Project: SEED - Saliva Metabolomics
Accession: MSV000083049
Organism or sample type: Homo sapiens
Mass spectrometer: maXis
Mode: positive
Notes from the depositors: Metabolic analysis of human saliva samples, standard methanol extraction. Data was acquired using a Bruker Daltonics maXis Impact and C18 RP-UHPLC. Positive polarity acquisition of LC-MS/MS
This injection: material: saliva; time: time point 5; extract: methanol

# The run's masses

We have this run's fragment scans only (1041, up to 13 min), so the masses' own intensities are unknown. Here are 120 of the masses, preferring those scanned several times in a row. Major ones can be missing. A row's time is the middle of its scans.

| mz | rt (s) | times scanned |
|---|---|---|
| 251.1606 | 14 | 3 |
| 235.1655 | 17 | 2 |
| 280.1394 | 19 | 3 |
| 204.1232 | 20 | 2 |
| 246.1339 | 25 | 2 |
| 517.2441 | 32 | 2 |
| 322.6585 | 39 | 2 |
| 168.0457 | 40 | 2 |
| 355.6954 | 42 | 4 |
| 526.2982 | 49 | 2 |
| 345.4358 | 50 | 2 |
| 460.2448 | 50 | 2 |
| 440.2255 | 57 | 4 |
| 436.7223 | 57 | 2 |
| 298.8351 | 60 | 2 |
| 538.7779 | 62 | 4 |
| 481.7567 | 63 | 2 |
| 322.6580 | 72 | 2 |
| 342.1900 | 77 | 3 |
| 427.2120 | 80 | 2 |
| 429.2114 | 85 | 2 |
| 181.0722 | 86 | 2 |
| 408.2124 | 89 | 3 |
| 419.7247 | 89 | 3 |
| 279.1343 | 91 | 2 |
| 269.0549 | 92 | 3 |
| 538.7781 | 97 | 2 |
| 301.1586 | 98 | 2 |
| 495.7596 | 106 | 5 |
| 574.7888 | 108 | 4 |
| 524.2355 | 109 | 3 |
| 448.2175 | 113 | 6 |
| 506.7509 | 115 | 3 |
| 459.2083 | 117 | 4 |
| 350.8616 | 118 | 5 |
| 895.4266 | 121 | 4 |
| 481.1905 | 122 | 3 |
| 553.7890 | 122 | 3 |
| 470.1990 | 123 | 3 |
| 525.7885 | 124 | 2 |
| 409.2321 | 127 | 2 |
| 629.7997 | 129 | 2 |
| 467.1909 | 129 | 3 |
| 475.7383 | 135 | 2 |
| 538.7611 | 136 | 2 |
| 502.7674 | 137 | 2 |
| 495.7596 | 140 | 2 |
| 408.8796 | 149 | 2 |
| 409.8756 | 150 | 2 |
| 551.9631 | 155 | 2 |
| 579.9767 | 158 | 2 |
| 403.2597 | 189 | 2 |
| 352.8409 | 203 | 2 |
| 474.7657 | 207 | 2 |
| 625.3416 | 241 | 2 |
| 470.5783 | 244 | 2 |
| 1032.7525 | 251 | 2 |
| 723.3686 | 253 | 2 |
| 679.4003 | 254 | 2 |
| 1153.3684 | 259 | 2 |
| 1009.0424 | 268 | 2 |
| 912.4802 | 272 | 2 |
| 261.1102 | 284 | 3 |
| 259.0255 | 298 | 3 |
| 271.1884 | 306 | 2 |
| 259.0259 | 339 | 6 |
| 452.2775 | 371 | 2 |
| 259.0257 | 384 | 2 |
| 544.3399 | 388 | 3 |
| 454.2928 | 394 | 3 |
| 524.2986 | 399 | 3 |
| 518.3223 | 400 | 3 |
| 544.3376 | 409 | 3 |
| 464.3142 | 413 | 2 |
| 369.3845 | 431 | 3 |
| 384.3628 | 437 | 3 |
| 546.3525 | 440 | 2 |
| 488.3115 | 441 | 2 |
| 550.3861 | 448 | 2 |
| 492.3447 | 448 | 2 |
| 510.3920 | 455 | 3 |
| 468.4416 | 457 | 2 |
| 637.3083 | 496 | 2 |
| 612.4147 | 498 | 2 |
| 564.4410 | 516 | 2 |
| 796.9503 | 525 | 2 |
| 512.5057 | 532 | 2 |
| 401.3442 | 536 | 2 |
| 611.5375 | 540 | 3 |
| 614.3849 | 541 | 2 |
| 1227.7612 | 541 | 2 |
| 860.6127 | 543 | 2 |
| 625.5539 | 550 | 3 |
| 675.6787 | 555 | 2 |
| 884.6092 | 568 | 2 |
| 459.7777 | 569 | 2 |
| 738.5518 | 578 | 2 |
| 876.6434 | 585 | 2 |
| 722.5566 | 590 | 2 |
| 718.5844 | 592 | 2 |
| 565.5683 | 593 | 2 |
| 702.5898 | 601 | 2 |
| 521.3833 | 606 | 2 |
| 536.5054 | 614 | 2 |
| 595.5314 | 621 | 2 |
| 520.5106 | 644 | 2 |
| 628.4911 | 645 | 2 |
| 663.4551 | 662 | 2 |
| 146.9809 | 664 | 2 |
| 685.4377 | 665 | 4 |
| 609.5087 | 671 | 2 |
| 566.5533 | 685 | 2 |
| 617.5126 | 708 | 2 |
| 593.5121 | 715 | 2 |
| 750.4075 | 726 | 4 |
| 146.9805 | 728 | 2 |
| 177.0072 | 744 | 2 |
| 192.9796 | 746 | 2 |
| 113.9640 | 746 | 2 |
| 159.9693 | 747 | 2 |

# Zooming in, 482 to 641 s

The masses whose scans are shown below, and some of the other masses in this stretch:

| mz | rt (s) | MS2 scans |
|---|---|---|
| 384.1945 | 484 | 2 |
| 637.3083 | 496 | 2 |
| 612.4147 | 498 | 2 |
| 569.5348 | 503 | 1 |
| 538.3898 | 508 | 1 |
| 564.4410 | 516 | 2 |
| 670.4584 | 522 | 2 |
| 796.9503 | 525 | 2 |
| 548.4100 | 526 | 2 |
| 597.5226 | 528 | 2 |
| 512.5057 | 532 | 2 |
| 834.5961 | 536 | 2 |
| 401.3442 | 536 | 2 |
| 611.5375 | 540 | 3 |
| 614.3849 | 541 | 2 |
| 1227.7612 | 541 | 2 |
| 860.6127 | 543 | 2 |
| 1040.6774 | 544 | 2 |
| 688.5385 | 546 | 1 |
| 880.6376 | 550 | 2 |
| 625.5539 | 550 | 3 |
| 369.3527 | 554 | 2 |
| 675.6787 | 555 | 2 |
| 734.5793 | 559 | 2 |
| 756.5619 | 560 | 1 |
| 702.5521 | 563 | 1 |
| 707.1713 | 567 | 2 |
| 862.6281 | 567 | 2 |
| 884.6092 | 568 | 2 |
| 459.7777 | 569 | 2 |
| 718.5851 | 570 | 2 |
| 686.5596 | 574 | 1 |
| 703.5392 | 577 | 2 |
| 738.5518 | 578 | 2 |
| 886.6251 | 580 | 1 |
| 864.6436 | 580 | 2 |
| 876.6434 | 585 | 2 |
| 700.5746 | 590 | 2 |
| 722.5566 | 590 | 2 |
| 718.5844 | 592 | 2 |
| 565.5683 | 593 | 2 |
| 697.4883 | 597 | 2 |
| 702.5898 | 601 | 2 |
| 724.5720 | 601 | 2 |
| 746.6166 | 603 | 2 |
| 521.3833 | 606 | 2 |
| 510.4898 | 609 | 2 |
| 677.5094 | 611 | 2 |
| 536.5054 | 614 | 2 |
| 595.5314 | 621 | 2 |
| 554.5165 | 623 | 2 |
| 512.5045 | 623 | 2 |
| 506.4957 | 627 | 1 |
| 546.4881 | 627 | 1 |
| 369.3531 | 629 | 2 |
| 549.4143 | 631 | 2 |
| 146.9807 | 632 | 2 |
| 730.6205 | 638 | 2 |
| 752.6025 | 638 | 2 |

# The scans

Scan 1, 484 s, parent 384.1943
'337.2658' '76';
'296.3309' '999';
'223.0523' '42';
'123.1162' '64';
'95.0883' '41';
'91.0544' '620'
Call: The ion is C24H27NNaO2+. Another ion of the same compound would help confirm this. Some main peaks are unassigned, so the spectrum may be mixed.

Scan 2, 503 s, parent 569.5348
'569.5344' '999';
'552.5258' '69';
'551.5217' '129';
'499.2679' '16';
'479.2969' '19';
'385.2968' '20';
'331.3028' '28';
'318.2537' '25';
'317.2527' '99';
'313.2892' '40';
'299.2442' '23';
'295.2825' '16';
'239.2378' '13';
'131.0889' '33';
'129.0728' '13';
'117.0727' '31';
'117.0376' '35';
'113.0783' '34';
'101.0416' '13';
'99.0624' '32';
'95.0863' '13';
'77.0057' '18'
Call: By mass alone: 95.0863 C7H11+.

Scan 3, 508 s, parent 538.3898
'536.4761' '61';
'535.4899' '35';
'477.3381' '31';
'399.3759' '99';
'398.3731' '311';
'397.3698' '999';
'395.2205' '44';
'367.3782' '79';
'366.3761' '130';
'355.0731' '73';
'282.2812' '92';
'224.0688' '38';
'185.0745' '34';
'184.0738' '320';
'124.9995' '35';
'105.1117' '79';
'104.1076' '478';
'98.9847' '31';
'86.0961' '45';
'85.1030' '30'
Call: Tentative composition C27H57NO7P+. A better scan would help confirm this.
Fragment ions:
  86.0961 C5H12N+
  104.1076 C5H14NO+
  184.0738 C5H15NO4P+
  282.2812 C18H36NO+
  395.2205 C18H36O7P+ loss of C9H21N
  397.3698 C25H49O3+ loss of C2H8NO4P

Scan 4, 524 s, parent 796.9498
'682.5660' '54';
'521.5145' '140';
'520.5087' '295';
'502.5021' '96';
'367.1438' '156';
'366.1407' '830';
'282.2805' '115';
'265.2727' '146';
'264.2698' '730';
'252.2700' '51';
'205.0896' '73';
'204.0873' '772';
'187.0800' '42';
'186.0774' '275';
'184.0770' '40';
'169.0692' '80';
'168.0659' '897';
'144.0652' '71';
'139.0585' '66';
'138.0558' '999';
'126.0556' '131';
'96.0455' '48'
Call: By mass alone: 168.0659 C8H10NO3+, 144.0652 C6H10NO3+, 138.0558 C7H8NO2+, 126.0556 C6H8NO2+.

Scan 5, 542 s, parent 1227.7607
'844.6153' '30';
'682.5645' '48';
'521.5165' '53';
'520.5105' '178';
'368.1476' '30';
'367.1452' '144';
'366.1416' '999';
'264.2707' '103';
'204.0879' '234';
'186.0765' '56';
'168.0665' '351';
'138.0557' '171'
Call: Tentatively CCCCCCCCCCCCCC=CC(O)C(COC1OC(CO)C(OC2OC(CO)C(OC3OC(CO)C(O)C(O)C3NC(C)=O)C(OC3OC(CO)C(O)C(O)C3O)C2O)C(O)C1O)NC(=O)CCCCCCCCCCCCCCC or a related isomer (C60H110N2O23, [M+H]+).
Fragment ions:
  138.0557 C7H8NO2+
  168.0665 C8H10NO3+
  186.0765 C8H12NO4+
  204.0879 C8H14NO5+
  366.1416 C14H24NO10+

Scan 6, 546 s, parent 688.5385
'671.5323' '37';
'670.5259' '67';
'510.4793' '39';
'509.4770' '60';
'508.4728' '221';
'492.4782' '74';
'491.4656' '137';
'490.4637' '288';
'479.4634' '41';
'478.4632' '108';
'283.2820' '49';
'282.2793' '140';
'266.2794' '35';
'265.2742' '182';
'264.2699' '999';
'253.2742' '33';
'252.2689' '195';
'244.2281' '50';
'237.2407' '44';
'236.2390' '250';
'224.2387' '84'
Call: A weak lead: HexCer 32:1;O3, C38H73NO9, [M+H]+.
Fragment ions:
  224.2387 C15H30N+
  244.2281 C14H30NO2+
  252.2689 C17H34N+
  264.2699 C18H34N+
  282.2793 C18H36NO+
  478.4632 C31H60NO2+
  479.4634 C35H59+
  490.4637 C32H60NO2+ loss of C6H14O7
  492.4782 C32H62NO2+ loss of C6H12O7
  508.4728 C32H62NO3+ loss of C6H12O6
  670.5259 C38H72NO8+ loss of H2O

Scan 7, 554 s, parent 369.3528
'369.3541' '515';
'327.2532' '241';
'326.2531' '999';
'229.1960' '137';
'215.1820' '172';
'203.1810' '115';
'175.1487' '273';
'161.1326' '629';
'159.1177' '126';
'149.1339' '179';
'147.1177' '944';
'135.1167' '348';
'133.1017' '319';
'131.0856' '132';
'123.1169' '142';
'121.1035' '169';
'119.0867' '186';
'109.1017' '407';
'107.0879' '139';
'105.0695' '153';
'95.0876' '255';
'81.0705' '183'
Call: The ion is C27H45+. Class: Steroids and steroid derivatives.
Fragment ions:
  81.0705 C6H9+
  105.0695 C8H9+
  109.1017 C8H13+
  119.0867 C9H11+
  123.1169 C9H15+
  131.0856 C10H11+
  133.1017 C10H13+
  135.1167 C10H15+
  147.1177 C11H15+
  159.1177 C12H15+
  161.1326 C12H17+
  175.1487 C13H19+ loss of C14H26
  229.1960 C17H25+ loss of C10H20
  369.3541 precursor
Structure candidates, most likely first:
  Cholesterol, CC(C)CCCC(C)C1CCC2C3CC=C4CC(O)CCC4(C)C3CCC12C as [M+H-H2O]+ 0.11
  CC(C)CCCC(C)C1CCC2C3C=CC4=CCCCC4(C)C3CCC12C as [M+H]+ 0.08
  Allocholesterol, CC(C)CCCC(C)C1CCC2C3CCC4=CC(O)CCC4(C)C3CCC12C as [M+H-H2O]+ 0.05
  Cholesta-3,5-diene, CC(C)CCCC(C)C1CCC2C3CC=C4C=CCCC4(C)C3CCC12C as [M+H]+ 0.04
  none of these 0.72

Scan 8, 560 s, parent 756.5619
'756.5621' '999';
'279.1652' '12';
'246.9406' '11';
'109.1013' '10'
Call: The ion is C40H79NNaO10+. Another ion of the same compound would help confirm this.

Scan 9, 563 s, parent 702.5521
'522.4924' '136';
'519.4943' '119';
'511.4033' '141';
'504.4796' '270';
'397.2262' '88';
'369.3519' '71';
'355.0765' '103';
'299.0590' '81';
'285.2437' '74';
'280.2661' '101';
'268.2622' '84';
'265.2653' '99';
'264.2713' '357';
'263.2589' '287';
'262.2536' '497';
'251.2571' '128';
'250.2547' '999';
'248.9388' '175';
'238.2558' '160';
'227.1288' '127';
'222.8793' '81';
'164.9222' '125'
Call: Probably HexCer 33:1;O3, C39H75NO9, as [M+H]+.
Fragment ions:
  227.1288 C12H19O4+
  250.2547 C17H32N+
  262.2536 C18H32N+
  285.2437 C17H33O3+
  369.3519 C27H45+
  504.4796 C33H62NO2+ loss of C6H14O7
  519.4943 C38H63+

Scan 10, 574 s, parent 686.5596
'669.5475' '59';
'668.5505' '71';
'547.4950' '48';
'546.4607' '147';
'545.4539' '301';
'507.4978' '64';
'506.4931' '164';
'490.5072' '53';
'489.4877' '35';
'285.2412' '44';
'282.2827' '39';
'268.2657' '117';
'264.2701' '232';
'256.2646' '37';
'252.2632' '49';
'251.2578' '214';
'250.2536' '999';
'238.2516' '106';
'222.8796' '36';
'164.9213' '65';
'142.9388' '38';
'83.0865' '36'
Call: Tentative composition C39H76NO8+. A better scan would help confirm this.
Fragment ions:
  250.2536 C17H32N+
  264.2701 C18H34N+
  506.4931 C33H64NO2+ loss of C6H12O6
  547.4950 C32H67O6+ loss of C7H9NO2
  668.5505 C39H74NO7+ loss of H2O

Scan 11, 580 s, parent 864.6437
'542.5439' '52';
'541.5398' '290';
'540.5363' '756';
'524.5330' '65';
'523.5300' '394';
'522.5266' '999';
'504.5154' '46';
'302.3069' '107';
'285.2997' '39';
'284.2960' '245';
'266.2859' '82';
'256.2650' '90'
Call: A weak lead: Hex2Cer 34:0;O2, C46H89NO13, [M+H]+.
Fragment ions:
  256.2650 C16H34NO+
  266.2859 C18H36N+
  284.2960 C18H38NO+
  302.3069 C18H40NO2+
  504.5154 C34H66NO+
  522.5266 C34H68NO2+
  540.5363 C34H70NO3+

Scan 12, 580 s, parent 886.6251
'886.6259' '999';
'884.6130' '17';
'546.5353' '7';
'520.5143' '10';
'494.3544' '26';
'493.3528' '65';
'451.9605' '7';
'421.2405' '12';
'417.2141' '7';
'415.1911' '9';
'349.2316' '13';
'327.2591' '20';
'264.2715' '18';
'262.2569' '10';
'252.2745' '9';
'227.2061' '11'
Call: Elutes with scan 11, and the two masses fit one molecule, C46H89NO13, as [M+H]+ there and [M+Na]+ here. The ion is then C46H89NNaO13+.

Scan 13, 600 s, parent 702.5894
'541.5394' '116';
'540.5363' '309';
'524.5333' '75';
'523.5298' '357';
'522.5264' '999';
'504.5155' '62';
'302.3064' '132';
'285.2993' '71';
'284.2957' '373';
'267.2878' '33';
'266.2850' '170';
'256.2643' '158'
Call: A weak lead: HexCer 34:0;O2, C40H79NO8, [M+H]+.
Fragment ions:
  256.2643 C16H34NO+
  266.2850 C18H36N+
  284.2957 C18H38NO+
  302.3064 C18H40NO2+
  504.5155 C34H66NO+ loss of C6H14O7
  522.5264 C34H68NO2+ loss of C6H12O6
  540.5363 C34H70NO3+ loss of C6H10O5

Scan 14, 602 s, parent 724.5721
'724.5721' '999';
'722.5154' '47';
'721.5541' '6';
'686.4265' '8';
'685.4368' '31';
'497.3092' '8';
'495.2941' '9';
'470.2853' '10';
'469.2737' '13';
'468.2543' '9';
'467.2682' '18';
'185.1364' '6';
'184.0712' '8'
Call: Elutes with scan 13, and together they fit one molecule, C40H79NO8, as [M+H]+ there and [M+Na]+ here. The ion is then C40H79NNaO8+.

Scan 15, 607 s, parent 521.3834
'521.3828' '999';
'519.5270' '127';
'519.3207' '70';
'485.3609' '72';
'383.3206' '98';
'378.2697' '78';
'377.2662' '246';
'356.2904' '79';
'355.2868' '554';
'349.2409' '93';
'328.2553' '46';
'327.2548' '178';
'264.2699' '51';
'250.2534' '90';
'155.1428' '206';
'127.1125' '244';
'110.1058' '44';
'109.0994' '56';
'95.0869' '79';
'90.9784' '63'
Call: Likely formula C29H54O6 ([M+Na]+, ion C29H54NaO6+). Class: Glycerolipids. A better scan would help confirm this.
Fragment ions:
  90.9784 C3NaO2+
  127.1125 C8H15O+
  155.1428 C10H19O+
  327.2548 C19H35O4+ loss of C10H19NaO2
  355.2868 C21H39O4+ loss of C8H15NaO2
  377.2662 C21H38NaO4+ loss of C8H16O2
  521.3828 precursor

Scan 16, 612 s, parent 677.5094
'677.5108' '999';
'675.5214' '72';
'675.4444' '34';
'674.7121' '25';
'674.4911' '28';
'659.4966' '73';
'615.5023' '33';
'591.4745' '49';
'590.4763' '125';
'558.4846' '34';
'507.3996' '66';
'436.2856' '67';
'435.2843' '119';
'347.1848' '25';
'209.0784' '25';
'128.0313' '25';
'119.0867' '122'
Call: Likely formula C37H70N2O7 ([M+Na]+, ion C37H70N2NaO7+). Class: Carboxylic acids and derivatives. A better scan would help confirm this.
Fragment ions:
  119.0867 C9H11+
  128.0313 C3H7NNaO3+
  209.0784 C9H14NaO4+
  435.2843 C22H40N2NaO5+
  507.3996 C26H55N2O7+ loss of C11H15Na
  558.4846 C34H65NNaO3+ loss of C3H5NO4
  590.4763 C34H65NNaO5+ loss of C3H5NO2
  659.4966 C37H68N2NaO6+ loss of H2O
  677.5108 precursor
Structure candidates for C37H70N2O7 [M+Na]+, most likely first:
  CC(C)CCCCCCCCCCCC(=O)OC(CCCCCCCCCCCC(C)C)CC(=O)NCC(=O)NC(CO)C(=O)O 0.43
  NAGlySer 15:0/17:0, CCCCCCCCCCCCCCC(=O)OC(CCCCCCCC)CCCCCCCC(=O)NCC(=O)NC(CO)C(=O)O 0.06
  CCCC(C)CCCCCCCCCC(CC(=O)NCC(=O)NC(CO)C(=O)O)OC(=O)CCCCCCCCCCCC(C)C 0.04
  none of these 0.47

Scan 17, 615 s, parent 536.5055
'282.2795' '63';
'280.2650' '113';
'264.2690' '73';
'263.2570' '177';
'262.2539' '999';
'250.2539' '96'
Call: A weak lead: Cer 34:2;O2, C34H65NO3, [M+H]+.
Fragment ions:
  250.2539 C17H32N+
  262.2539 C18H32N+
  264.2690 C18H34N+
  280.2650 C18H34NO+
  282.2795 C18H36NO+

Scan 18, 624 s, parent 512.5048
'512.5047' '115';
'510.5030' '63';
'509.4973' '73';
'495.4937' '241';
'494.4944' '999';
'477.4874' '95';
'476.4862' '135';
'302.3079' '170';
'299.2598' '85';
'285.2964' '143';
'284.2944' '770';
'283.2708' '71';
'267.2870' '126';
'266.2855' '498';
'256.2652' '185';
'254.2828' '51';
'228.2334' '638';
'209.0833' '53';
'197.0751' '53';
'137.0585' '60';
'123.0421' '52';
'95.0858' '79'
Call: A weak lead: Cer 32:0;O2, C32H65NO3, [M+H]+.
Fragment ions:
  95.0858 C7H11+
  228.2334 C14H30NO+
  256.2652 C16H34NO+
  266.2855 C18H36N+
  284.2944 C18H38NO+
  299.2598 C18H35O3+
  494.4944 C32H64NO2+ loss of H2O

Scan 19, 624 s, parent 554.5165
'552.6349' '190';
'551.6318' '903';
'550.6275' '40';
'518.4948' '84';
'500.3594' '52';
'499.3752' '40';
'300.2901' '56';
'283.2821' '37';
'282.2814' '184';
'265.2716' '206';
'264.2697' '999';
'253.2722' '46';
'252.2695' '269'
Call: A weak lead: Cer 34:1;O3, C34H67NO4, [M+H]+.

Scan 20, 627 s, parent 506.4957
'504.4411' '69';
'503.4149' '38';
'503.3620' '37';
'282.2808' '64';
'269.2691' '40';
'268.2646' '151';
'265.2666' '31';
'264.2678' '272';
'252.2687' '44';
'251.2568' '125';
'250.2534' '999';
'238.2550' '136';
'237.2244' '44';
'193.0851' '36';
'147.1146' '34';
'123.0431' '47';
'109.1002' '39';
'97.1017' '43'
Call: Tentative composition C33H64NO2+. Another ion of the same compound would help confirm this.
Fragment ions:
  97.1017 C7H13+
  250.2534 C17H32N+
  252.2687 C17H34N+
  268.2646 C17H34NO+
  282.2808 C18H36NO+

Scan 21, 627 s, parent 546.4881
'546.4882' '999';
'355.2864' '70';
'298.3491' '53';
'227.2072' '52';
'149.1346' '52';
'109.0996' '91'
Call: The ion is C33H65NNaO3+. Another ion of the same compound would help confirm this.

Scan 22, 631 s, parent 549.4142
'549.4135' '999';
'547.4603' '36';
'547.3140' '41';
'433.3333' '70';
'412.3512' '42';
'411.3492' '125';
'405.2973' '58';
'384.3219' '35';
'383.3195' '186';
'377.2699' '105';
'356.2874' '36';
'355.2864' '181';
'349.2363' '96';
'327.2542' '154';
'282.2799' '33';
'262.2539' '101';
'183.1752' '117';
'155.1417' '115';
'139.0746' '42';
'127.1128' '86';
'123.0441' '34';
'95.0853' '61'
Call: The ion is C31H58NaO6+. A better scan would help confirm this.

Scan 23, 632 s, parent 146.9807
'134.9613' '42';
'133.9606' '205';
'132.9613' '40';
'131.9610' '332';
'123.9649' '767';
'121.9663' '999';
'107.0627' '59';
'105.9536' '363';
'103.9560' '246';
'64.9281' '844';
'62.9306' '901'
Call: Likely inorganic or metal-containing ion.

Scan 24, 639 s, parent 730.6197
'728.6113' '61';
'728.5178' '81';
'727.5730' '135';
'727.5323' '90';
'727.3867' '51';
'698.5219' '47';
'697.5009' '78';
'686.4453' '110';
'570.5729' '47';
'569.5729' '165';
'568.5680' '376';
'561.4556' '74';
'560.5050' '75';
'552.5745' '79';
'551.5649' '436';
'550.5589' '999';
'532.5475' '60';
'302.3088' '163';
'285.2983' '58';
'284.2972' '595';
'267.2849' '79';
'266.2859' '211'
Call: A weak lead: HexCer 36:0;O2, C42H83NO8, [M+H]+. A better scan would help confirm this.
Fragment ions:
  266.2859 C18H36N+
  532.5475 C36H70NO+ loss of C6H14O7
  550.5589 C36H72NO2+ loss of C6H12O6
  552.5745 C36H74NO2+ loss of C6H10O6
  568.5680 C36H74NO3+ loss of C6H10O5

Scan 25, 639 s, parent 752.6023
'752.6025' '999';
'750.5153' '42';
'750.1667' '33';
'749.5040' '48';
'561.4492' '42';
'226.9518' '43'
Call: Comes out with scan 24, and together they fit one molecule, C42H83NO8, as [M+H]+ there and [M+Na]+ here. The ion is then C42H83NNaO8+.

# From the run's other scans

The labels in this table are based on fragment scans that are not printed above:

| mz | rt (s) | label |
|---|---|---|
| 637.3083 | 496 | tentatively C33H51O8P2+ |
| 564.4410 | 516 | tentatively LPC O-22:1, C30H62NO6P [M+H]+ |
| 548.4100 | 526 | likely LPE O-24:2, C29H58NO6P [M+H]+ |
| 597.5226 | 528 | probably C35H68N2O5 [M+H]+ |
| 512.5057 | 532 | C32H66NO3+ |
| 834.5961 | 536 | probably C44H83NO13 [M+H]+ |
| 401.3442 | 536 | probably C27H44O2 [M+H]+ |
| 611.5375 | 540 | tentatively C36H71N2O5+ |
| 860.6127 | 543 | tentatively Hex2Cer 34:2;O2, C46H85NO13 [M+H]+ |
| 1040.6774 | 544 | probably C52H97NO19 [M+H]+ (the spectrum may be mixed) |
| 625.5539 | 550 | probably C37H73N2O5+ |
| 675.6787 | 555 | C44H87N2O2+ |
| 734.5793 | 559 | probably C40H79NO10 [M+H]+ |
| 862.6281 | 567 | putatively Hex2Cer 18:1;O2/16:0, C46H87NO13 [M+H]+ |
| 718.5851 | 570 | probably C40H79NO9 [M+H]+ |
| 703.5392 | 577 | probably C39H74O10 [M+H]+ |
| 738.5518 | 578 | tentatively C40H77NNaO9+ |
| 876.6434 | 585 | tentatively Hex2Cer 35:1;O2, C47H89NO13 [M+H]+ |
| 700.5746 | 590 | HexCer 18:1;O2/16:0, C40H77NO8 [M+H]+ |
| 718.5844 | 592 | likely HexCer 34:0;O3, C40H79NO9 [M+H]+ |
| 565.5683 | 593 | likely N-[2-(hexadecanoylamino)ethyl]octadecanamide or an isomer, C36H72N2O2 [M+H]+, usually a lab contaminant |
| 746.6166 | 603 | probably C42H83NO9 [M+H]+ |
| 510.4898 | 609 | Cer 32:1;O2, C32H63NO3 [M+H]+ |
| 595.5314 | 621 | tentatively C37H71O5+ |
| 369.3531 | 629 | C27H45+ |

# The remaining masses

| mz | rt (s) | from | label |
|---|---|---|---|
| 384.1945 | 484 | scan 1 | probably C24H27NNaO2+ (the spectrum may be mixed) |
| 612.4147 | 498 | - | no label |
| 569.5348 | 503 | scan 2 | no label |
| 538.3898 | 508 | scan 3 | tentatively C27H57NO7P+ |
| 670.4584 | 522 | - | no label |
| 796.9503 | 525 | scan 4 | no label |
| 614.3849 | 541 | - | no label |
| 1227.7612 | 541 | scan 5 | tentatively CCCCCCCCCCCCCC=CC(O)C(COC1OC(CO)C(OC2OC(CO)C(OC3OC(CO)C(O)C(O)C3NC(C)=O)C(OC3OC(CO)C(O)C(O)C3O)C2O)C(O)C1O)NC(=O)CCCCCCCCCCCCCCC or an isomer, C60H110N2O23 [M+H]+ |
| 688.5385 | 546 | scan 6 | tentatively HexCer 32:1;O3, C38H73NO9 [M+H]+ |
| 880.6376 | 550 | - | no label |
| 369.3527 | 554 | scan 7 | C27H45+ |
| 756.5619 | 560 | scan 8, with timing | probably [M+Na]+ of the molecule that gives 734.5793 (C40H79NO10) |
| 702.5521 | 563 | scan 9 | likely HexCer 33:1;O3, C39H75NO9 [M+H]+ |
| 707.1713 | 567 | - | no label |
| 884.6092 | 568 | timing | probably [M+Na]+ of the molecule that gives 862.6281 (putatively Hex2Cer 18:1;O2/16:0) |
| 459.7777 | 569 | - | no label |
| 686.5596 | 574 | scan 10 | tentatively C39H76NO8+ |
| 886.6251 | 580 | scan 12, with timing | probably [M+Na]+ of the molecule that gives 864.6436 (tentatively Hex2Cer 34:0;O2) |
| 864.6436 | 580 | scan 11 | tentatively Hex2Cer 34:0;O2, C46H89NO13 [M+H]+ |
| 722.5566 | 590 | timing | probably [M+Na]+ of the molecule that gives 700.5746 (HexCer 18:1;O2/16:0) |
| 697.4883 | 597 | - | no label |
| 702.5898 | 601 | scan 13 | tentatively HexCer 34:0;O2, C40H79NO8 [M+H]+ |
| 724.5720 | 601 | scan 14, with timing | probably [M+Na]+ of the molecule that gives 702.5898 (tentatively HexCer 34:0;O2) |
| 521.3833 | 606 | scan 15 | probably C29H54O6 [M+Na]+ |
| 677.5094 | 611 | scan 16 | probably C37H70N2O7 [M+Na]+ |
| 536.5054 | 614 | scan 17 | tentatively Cer 34:2;O2, C34H65NO3 [M+H]+ |
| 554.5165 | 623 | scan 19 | tentatively Cer 34:1;O3, C34H67NO4 [M+H]+ |
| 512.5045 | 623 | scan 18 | tentatively Cer 32:0;O2, C32H65NO3 [M+H]+ |
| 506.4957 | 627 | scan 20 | tentatively C33H64NO2+ |
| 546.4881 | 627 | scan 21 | probably C33H65NNaO3+ |
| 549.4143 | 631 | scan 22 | probably C31H58NaO6+ |
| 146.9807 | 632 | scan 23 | probably an inorganic or metal-containing ion |
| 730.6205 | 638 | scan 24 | tentatively HexCer 36:0;O2, C42H83NO8 [M+H]+ |
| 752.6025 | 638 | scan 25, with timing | probably [M+Na]+ of the molecule that gives 730.6205 (tentatively HexCer 36:0;O2) |

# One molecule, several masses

- At 559 s, 2 masses probably come from one molecule, C40H79NO10: 734.5793 [M+H]+ and 756.5619 [M+Na]+.
- At 567 s, 2 masses probably come from one molecule, putatively Hex2Cer 18:1;O2/16:0 (C46H87NO13): 862.6281 [M+H]+ and 884.6092 [M+Na]+.
- At 580 s, 2 masses probably come from one molecule, tentatively Hex2Cer 34:0;O2 (C46H89NO13): 864.6436 [M+H]+ and 886.6251 [M+Na]+.
- At 590 s, 2 masses probably come from one molecule, HexCer 18:1;O2/16:0 (C40H77NO8): 700.5746 [M+H]+ and 722.5566 [M+Na]+.
- At 601 s, 2 masses probably come from one molecule, tentatively HexCer 34:0;O2 (C40H79NO8): 702.5898 [M+H]+ and 724.5720 [M+Na]+.
- At 638 s, 2 masses probably come from one molecule, tentatively HexCer 36:0;O2 (C42H83NO8): 730.6205 [M+H]+ and 752.6025 [M+Na]+.